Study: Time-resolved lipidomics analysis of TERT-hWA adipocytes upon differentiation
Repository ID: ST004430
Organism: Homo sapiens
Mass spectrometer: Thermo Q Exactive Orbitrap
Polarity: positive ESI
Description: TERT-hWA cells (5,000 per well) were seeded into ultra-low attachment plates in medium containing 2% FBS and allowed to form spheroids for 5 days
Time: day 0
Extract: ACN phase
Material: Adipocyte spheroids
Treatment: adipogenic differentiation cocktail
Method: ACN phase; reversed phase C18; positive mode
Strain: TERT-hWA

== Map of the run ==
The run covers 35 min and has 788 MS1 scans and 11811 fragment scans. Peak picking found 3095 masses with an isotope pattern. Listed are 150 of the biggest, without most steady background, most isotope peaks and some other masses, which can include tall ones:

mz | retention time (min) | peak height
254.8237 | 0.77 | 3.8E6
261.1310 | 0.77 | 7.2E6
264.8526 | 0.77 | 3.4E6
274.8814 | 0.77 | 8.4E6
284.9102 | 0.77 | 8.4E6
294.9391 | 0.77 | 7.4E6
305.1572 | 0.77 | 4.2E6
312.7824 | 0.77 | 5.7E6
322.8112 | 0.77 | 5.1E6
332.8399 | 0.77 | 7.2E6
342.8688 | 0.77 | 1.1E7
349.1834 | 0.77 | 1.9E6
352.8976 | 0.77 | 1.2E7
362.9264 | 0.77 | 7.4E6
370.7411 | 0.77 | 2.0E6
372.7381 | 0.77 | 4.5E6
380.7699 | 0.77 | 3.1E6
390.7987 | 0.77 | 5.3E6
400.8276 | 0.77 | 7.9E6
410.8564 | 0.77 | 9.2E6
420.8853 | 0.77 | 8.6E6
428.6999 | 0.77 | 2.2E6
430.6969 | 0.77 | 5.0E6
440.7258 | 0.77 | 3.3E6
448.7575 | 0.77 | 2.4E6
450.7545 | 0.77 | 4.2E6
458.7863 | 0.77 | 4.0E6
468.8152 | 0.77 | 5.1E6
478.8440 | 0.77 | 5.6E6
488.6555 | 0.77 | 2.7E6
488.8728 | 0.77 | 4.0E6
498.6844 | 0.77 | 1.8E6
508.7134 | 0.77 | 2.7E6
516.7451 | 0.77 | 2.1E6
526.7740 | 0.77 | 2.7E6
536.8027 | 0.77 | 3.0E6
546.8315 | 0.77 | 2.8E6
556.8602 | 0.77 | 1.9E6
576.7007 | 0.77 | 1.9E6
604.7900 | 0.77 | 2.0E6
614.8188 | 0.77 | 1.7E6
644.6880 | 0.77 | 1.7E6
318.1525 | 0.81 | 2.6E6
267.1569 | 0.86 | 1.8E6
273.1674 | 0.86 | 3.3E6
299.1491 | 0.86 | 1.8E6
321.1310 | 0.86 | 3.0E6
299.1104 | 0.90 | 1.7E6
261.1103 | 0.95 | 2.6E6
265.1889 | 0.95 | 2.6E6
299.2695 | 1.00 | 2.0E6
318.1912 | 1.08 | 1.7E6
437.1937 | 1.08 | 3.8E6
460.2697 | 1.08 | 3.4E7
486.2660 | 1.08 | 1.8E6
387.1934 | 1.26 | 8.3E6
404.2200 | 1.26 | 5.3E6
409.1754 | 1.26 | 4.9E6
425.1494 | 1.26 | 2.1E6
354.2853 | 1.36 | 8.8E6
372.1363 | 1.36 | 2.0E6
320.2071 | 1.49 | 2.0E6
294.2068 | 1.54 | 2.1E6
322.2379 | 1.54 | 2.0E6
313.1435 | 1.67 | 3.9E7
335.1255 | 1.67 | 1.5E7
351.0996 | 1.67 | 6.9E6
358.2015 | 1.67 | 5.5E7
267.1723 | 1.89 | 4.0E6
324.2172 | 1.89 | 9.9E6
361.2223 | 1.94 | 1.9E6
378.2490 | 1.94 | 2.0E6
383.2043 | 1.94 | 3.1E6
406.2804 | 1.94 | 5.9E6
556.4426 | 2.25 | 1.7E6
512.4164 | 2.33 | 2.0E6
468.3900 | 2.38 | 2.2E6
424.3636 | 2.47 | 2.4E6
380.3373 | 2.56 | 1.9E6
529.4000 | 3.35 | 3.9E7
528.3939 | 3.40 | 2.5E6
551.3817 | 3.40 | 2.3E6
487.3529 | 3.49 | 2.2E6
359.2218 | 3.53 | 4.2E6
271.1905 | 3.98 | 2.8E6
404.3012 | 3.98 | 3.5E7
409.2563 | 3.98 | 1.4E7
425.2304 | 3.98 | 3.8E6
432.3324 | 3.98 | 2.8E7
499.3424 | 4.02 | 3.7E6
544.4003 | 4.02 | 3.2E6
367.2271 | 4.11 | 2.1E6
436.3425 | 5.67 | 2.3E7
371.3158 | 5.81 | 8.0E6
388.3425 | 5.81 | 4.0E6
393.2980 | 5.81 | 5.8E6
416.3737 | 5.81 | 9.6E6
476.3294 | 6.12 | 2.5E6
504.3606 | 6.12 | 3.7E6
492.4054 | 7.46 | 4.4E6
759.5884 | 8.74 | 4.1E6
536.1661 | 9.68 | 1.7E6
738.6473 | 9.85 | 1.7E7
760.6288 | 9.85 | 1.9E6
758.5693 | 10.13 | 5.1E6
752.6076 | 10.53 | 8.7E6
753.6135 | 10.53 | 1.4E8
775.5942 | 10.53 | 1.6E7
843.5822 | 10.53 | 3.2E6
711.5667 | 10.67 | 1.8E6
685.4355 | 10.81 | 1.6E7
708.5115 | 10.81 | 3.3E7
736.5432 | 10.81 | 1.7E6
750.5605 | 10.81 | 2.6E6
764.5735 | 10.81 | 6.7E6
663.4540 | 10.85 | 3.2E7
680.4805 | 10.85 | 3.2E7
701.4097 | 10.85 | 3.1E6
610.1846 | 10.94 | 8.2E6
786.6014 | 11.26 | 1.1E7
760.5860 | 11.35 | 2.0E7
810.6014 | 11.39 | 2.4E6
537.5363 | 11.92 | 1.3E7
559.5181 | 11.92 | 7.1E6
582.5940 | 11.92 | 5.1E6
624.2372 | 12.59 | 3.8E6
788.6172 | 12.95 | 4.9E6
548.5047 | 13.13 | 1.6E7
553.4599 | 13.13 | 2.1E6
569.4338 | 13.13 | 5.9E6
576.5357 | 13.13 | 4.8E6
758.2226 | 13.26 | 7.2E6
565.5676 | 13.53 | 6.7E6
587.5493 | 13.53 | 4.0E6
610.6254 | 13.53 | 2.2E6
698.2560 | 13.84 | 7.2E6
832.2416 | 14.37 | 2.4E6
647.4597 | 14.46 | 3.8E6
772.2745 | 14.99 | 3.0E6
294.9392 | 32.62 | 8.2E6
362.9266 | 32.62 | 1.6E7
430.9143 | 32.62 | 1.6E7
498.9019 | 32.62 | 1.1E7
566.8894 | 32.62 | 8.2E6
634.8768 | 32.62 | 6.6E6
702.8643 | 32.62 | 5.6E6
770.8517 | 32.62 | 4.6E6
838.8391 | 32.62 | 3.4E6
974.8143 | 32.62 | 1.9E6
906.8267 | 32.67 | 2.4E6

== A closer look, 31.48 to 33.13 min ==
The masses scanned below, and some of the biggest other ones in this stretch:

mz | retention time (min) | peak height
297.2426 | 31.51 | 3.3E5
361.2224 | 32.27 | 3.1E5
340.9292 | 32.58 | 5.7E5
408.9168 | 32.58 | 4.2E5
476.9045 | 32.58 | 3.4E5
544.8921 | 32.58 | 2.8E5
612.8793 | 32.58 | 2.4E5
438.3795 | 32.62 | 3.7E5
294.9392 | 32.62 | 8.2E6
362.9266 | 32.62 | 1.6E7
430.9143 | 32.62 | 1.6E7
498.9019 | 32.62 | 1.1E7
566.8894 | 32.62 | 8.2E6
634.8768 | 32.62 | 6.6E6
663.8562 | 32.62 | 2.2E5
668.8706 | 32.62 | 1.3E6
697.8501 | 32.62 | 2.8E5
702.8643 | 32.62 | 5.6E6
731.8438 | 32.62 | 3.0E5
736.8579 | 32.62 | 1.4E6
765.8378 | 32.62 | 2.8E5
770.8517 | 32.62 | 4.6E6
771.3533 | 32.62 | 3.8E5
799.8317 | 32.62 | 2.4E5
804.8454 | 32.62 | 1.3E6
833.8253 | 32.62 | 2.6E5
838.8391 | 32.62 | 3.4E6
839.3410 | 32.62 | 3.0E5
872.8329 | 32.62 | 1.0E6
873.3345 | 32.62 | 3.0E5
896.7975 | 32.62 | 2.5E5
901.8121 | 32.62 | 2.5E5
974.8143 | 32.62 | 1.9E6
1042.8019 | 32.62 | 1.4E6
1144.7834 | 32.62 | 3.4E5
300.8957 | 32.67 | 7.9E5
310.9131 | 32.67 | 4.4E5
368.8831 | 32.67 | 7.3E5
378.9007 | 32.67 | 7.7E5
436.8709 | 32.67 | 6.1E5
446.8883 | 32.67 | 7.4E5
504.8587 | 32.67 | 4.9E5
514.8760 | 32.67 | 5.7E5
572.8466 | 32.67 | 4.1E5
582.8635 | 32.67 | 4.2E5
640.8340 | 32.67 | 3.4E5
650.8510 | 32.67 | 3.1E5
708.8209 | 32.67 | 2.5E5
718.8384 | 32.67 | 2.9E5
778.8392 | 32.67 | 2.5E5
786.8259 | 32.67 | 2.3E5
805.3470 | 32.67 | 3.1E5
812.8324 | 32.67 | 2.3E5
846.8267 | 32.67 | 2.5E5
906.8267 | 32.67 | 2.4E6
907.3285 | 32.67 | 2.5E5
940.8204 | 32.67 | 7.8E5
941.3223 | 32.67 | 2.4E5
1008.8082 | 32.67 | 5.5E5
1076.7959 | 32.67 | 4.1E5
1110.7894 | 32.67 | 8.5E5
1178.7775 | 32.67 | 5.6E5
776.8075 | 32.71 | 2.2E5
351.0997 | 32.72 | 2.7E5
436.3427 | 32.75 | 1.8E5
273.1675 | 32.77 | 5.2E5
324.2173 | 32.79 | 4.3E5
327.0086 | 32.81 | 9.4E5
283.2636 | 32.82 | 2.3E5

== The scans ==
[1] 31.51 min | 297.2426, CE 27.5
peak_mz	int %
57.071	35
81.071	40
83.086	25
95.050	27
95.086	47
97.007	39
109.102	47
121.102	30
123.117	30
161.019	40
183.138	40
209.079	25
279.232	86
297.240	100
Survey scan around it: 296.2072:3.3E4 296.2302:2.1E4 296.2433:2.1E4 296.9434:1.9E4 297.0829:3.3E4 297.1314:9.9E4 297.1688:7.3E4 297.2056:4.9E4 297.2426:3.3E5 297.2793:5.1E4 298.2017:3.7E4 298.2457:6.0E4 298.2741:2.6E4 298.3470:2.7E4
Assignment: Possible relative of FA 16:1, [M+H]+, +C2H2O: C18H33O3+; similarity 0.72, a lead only. Tentative formulas, best first: C18H33O3+ 0.95. Under C18H33O3+: assigned ions: 279.232 C18H31O2+, 183.138 C11H19O2+, 123.117 C9H15+, 121.102 C9H13+, 109.102 C8H13+, 95.086 C7H11+, 95.050 C6H7O+, 83.086 C6H11+, 81.071 C6H9+, 57.071 C4H9+. Losses from the precursor: H2O to 279.232. The spectrum may be mixed.

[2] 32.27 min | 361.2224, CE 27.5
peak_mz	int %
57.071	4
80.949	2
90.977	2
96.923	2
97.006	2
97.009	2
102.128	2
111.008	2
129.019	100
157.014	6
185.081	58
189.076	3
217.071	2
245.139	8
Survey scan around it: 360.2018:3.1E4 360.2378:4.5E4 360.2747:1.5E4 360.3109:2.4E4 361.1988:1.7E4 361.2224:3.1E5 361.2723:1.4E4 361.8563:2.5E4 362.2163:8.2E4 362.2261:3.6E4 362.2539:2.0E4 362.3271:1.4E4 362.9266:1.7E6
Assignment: Likely Tributyl citrate, CCCCOC(=O)CC(O)(CC(=O)OCCCC)C(=O)OCCCC (C18H32O7, [M+H]+). Confidence 0.82. Likely class: Carboxylic acids and derivatives.
Fragment ions:
129.019 C5H5O4+
157.014 C6H5O5+
185.081 C9H13O4+
245.139 C12H21O5+ (*C(O)(CC(=O)OCCCC)C(=O)OCCCC)
Candidates for C18H32O7 [M+H]+, with the chance of each:
Tributyl citrate, CCCCOC(=O)CC(O)(CC(=O)OCCCC)C(=O)OCCCC (82%)
tris(2-methylpropyl) 2-hydroxypropane-1,2,3-tricarboxylate, CC(C)COC(=O)CC(O)(CC(=O)OCC(C)C)C(=O)OCC(C)C (5%)
none of these (13%)

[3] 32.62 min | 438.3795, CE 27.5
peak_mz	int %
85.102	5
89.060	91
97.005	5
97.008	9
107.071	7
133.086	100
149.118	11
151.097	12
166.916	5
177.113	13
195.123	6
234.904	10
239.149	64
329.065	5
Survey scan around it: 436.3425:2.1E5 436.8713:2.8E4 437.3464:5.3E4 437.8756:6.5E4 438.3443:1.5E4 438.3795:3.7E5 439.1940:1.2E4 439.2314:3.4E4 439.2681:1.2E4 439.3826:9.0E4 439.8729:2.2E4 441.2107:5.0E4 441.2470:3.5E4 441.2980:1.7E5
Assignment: Likely formula C23H48O6 ([M+NH4]+, ion C23H52NO6+). Confidence 0.87. Likely class: Organooxygen compounds.
Fragment ions:
85.102 C6H13+
107.071 C4H11O3+
149.118 C7H17O3+
151.097 C6H15O4+
195.123 C8H19O5+
239.149 C10H23O6+
Candidates for C23H48O6 [M+NH4]+, with the chance of each:
2-[2-[2-[2-(2-tridecoxyethoxy)ethoxy]ethoxy]ethoxy]ethanol, CCCCCCCCCCCCCOCCOCCOCCOCCOCCO (13%)
CCCCCCCCCCCC(C)OCCOCCOCCOCCOCCO (in silico) (8%)
CCCCCCCC(CCCCC)OCCOCCOCCOCCOCCO (3%)
none of these (76%)

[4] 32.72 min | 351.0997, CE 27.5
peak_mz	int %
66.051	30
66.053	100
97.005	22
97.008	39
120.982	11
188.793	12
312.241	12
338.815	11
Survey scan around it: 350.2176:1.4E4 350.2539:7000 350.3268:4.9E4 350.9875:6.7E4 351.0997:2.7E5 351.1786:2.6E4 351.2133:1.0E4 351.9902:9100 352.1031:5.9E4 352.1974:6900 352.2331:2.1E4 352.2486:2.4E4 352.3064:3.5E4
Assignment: Composition C19H20KO4+; not identified further. Another ion of the same compound would help confirm this. Some main peaks are unassigned, so the spectrum may be mixed.

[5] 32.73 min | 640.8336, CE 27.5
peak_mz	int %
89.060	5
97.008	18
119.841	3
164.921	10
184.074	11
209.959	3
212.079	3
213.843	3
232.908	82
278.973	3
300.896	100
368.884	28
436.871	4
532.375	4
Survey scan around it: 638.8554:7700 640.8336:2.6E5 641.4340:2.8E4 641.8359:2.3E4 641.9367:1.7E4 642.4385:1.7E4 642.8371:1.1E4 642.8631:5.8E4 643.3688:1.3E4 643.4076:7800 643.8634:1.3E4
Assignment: Likely inorganic or metal-containing ion. Confidence 0.80.

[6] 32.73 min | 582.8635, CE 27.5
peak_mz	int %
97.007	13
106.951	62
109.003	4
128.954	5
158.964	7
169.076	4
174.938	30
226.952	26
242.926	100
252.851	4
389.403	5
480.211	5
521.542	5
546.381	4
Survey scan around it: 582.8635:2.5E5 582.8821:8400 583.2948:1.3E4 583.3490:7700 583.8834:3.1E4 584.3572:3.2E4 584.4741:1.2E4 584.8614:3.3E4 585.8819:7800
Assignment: Likely inorganic or metal-containing ion. Confidence 0.80.

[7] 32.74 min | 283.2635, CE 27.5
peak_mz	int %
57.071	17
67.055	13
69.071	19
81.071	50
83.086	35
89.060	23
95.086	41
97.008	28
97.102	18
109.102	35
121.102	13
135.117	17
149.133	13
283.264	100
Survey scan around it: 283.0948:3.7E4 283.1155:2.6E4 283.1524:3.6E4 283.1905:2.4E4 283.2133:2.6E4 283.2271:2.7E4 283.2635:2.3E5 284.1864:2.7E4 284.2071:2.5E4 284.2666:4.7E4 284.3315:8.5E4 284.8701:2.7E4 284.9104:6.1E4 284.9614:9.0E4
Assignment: Likely formula C18H34O2 ([M+H]+, ion C18H35O2+). Confidence 0.79. The spectrum may be mixed.
Fragment ions:
57.071 C4H9+
67.055 C5H7+
69.071 C5H9+
81.071 C6H9+
83.086 C6H11+
95.086 C7H11+
97.102 C7H13+
109.102 C8H13+
121.102 C9H13+
135.117 C10H15+
149.133 C11H17+
283.264 C18H35O2+ precursor

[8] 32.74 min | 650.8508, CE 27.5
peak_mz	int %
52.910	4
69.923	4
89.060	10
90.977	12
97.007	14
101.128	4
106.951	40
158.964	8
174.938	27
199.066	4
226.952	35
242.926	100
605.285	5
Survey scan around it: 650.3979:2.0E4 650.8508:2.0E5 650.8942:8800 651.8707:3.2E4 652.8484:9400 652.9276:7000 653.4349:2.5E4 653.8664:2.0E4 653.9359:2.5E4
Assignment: Likely inorganic or metal-containing ion. Confidence 0.80.

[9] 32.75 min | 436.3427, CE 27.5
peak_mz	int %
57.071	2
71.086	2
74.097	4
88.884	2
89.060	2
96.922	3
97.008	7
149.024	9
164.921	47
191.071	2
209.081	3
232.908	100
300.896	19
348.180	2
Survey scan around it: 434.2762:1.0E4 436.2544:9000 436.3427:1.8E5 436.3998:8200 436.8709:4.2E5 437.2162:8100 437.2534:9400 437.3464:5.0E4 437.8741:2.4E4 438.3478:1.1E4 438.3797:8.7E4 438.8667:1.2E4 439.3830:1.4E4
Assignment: Tentative composition C26H46NO4+. Some main peaks are unassigned, so the spectrum may be mixed.

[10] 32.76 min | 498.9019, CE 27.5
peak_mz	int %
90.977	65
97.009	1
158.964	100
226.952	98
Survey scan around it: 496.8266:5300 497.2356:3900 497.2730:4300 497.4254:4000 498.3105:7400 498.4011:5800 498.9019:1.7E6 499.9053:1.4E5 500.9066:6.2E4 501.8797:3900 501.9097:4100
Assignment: Likely salt cluster ion. Confidence 0.96.

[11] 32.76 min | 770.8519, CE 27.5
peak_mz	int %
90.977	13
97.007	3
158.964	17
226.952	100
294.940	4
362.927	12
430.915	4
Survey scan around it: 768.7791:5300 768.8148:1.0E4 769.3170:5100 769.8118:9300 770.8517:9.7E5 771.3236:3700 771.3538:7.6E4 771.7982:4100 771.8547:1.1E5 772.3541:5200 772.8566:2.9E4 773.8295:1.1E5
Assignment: Likely salt cluster ion. A better scan would help confirm this. Confidence 0.83.

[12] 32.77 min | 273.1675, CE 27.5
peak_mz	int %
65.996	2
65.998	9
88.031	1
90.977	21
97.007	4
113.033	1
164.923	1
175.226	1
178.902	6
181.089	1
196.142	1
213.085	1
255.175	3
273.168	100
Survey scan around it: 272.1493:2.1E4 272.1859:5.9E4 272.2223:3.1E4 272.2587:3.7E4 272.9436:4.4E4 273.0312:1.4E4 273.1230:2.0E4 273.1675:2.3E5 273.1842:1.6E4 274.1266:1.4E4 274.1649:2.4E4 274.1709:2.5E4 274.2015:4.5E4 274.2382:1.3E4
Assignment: Composition C12H26NaO5+; not identified further. Another ion of the same compound would help confirm this.

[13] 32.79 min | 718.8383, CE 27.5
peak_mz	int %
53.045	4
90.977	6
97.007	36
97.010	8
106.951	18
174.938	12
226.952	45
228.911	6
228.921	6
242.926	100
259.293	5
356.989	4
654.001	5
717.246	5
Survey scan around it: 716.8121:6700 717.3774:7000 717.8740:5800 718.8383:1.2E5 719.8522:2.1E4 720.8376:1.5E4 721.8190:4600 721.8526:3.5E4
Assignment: Reads as salt cluster ion (C10H10O20Na10K+). Confidence 0.83.

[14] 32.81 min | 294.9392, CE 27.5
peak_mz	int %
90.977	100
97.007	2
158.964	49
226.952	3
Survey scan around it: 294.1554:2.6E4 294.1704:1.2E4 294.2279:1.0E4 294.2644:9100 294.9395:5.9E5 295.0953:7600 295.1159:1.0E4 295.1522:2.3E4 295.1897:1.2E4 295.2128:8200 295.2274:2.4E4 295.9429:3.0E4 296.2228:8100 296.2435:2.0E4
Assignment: Likely salt cluster ion. Confidence 0.80.

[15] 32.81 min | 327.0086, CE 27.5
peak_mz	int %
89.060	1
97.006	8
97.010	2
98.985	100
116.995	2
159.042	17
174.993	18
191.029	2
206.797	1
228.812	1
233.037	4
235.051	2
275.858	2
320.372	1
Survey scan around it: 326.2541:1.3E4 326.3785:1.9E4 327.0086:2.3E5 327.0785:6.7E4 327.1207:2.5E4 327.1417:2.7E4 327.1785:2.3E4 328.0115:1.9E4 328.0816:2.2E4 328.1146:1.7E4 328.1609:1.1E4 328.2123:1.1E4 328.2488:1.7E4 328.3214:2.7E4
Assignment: Tentative composition C9H19Cl3O4P+.

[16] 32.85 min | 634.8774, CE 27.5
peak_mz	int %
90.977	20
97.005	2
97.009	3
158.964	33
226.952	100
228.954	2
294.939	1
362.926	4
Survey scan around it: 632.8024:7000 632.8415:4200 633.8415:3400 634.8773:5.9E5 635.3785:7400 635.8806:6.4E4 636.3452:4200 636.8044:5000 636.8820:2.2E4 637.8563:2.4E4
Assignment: Likely salt cluster ion. Confidence 0.80.

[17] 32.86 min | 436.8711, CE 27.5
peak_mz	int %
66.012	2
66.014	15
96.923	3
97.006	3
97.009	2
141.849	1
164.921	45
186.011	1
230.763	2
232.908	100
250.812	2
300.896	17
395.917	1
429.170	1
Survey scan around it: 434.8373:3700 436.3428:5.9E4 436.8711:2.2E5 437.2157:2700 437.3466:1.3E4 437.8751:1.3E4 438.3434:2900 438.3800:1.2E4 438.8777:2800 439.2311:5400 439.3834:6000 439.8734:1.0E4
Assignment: Likely inorganic or metal-containing ion. Confidence 0.80.

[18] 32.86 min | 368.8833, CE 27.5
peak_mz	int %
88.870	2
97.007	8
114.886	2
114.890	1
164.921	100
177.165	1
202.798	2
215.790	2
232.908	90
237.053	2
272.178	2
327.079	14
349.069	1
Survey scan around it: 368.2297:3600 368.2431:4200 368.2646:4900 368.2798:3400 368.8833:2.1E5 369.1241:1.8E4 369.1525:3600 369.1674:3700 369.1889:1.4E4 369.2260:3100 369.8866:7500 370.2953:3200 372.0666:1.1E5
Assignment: Likely inorganic or metal-containing ion. Confidence 0.80.

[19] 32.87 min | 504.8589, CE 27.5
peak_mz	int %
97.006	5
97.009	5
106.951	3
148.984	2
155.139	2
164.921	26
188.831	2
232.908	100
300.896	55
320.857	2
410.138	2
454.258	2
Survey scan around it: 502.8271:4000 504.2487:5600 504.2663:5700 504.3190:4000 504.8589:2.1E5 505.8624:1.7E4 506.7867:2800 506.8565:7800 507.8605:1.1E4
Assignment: Likely inorganic or metal-containing ion. Confidence 0.80.

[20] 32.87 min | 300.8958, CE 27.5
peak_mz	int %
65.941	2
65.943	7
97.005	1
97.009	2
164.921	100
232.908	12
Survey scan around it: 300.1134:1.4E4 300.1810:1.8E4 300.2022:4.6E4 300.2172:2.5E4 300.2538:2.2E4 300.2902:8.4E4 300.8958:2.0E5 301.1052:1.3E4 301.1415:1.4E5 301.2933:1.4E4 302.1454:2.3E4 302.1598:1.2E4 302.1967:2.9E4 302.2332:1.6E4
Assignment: Likely inorganic or metal-containing ion. A better scan would help confirm this. Confidence 0.78. The spectrum may be mixed.

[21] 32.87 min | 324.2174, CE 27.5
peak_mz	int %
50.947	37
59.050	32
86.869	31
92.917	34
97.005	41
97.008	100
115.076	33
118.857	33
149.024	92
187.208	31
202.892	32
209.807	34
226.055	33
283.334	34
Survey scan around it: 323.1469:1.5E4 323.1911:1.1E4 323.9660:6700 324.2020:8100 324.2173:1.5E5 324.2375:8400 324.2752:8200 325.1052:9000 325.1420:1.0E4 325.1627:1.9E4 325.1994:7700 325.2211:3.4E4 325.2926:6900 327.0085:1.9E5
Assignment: Tentative composition C18H30NO4+. A better scan would help confirm this. Some main peaks are unassigned, so the spectrum may be mixed.

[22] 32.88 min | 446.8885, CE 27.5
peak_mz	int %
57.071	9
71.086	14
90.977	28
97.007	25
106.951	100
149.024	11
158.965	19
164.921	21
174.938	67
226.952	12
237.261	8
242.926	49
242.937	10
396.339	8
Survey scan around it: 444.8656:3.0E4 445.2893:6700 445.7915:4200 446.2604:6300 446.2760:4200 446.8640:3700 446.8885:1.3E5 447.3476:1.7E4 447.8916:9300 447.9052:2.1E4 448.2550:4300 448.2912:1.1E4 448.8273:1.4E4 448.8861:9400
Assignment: Likely inorganic or metal-containing ion. Confidence 0.80.

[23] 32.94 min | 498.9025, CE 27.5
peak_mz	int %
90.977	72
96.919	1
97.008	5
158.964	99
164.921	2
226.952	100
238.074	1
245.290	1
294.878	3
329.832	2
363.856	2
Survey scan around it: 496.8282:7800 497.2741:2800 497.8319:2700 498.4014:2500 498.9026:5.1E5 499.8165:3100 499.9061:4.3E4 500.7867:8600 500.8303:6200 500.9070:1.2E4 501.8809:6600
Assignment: Likely salt cluster ion. Confidence 0.96.

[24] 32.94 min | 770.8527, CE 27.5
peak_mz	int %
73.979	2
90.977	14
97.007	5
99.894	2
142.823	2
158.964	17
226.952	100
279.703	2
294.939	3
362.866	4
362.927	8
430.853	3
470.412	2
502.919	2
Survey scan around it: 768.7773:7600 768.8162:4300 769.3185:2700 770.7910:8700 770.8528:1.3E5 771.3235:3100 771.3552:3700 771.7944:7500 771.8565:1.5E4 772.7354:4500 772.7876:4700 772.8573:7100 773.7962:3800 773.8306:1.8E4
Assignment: Likely salt cluster ion. A better scan would help confirm this. Confidence 0.83.

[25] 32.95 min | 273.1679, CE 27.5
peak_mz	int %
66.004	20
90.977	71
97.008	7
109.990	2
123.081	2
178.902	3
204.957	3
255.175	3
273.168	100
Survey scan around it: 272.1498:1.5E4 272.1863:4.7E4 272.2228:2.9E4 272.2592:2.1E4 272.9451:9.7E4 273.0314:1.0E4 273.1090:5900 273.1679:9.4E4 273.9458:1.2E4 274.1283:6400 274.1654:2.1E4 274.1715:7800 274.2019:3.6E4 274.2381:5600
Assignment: Composition C12H26NaO5+; not identified further. Another ion of the same compound would help confirm this. The spectrum may be mixed.

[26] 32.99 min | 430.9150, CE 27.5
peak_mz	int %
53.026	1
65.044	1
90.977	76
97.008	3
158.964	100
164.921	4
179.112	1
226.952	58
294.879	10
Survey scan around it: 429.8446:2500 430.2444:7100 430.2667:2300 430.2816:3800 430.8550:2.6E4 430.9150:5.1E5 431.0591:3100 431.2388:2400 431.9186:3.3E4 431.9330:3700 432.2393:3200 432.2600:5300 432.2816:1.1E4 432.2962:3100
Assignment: Likely salt cluster ion. Confidence 0.84.

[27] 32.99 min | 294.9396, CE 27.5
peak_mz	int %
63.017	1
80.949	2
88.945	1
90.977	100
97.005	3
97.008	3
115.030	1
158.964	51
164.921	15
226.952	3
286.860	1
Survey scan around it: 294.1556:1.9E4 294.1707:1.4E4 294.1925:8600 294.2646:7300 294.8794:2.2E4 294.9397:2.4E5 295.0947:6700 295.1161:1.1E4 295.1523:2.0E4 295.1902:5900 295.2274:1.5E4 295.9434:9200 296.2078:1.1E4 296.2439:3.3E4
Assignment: Likely salt cluster ion. Confidence 0.80.

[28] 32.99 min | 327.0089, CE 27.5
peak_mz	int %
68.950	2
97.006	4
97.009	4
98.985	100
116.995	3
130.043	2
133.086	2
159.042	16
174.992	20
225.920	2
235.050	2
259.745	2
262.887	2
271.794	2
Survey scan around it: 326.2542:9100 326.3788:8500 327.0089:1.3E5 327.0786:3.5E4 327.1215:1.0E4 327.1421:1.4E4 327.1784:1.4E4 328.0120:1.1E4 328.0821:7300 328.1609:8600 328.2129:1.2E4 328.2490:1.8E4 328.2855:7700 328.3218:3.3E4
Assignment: Tentative composition C9H19Cl3O4P+.

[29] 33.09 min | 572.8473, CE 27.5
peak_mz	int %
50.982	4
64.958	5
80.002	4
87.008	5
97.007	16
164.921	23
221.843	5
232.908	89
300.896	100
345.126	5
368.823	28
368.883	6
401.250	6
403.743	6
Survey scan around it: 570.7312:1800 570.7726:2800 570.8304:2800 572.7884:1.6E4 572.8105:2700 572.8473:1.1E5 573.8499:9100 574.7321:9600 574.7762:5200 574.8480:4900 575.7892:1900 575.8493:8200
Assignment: Likely inorganic or metal-containing ion. Confidence 0.80.

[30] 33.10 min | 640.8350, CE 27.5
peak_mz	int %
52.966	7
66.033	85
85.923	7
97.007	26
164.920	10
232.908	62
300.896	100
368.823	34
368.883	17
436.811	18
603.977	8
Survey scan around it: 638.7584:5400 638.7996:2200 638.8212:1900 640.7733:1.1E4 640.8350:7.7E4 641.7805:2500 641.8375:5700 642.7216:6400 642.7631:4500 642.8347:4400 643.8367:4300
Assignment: Likely inorganic or metal-containing ion. Confidence 0.80.

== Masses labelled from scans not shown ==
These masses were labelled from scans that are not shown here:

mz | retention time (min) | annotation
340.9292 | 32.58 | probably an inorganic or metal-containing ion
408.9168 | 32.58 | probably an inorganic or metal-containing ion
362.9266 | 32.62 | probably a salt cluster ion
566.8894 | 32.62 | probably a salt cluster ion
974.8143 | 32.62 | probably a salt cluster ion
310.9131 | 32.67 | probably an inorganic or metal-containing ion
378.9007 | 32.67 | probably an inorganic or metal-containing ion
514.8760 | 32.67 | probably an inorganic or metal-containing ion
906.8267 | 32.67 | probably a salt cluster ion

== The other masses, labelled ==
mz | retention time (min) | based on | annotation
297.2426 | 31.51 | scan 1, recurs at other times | unknown (perhaps background, or a peak's tail)
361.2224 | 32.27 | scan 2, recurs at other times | likely Tributyl citrate, C18H32O7 [M+H]+, usually a lab contaminant (perhaps background, or a peak's tail)
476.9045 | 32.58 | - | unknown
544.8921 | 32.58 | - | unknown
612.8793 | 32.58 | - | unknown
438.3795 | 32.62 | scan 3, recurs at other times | probably C23H48O6 [M+NH4]+ (perhaps background, or a peak's tail)
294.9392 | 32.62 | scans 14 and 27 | probably a salt cluster ion
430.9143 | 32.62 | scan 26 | probably a salt cluster ion
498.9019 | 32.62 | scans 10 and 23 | probably a salt cluster ion
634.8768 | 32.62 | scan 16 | probably a salt cluster ion
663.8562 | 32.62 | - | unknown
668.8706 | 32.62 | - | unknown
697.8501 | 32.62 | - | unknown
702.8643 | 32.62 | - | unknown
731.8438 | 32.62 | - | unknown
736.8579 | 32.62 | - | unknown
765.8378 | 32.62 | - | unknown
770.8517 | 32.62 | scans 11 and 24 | probably a salt cluster ion
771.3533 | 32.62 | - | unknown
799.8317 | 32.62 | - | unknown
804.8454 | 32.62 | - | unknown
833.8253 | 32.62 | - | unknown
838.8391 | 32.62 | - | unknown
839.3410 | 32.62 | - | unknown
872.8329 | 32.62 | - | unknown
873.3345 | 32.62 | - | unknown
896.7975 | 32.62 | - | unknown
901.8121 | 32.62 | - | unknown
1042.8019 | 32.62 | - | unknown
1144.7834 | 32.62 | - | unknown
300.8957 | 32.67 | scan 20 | probably an inorganic or metal-containing ion
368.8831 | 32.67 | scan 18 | probably an inorganic or metal-containing ion
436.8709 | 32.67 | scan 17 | probably an inorganic or metal-containing ion
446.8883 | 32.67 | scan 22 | probably an inorganic or metal-containing ion
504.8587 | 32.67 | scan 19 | probably an inorganic or metal-containing ion
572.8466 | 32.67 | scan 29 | probably an inorganic or metal-containing ion
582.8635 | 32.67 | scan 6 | probably an inorganic or metal-containing ion
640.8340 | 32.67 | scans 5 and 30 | probably an inorganic or metal-containing ion
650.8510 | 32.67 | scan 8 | probably an inorganic or metal-containing ion
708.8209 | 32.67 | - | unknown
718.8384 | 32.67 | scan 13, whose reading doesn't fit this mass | unknown
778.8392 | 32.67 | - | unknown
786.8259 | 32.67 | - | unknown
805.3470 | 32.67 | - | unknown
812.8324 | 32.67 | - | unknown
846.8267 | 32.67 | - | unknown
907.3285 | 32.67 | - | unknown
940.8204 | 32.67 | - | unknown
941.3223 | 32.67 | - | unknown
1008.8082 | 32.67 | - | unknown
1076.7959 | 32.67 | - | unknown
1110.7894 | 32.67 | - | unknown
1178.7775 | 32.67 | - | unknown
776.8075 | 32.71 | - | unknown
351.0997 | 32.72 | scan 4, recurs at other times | probably C19H20KO4+ (the spectrum may be mixed) (perhaps background, or a peak's tail)
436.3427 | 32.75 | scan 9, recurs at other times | tentatively C26H46NO4+ (the spectrum may be mixed) (perhaps background, or a peak's tail)
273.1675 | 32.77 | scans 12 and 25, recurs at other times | probably C12H26NaO5+ (perhaps background, or a peak's tail)
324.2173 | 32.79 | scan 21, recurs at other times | tentatively C18H30NO4+ (the spectrum may be mixed) (perhaps background, or a peak's tail)
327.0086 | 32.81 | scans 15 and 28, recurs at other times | tentatively C9H19Cl3O4P+ (perhaps background, or a peak's tail)
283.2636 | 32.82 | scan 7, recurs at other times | probably C18H34O2 [M+H]+ (the spectrum may be mixed) (perhaps background, or a peak's tail)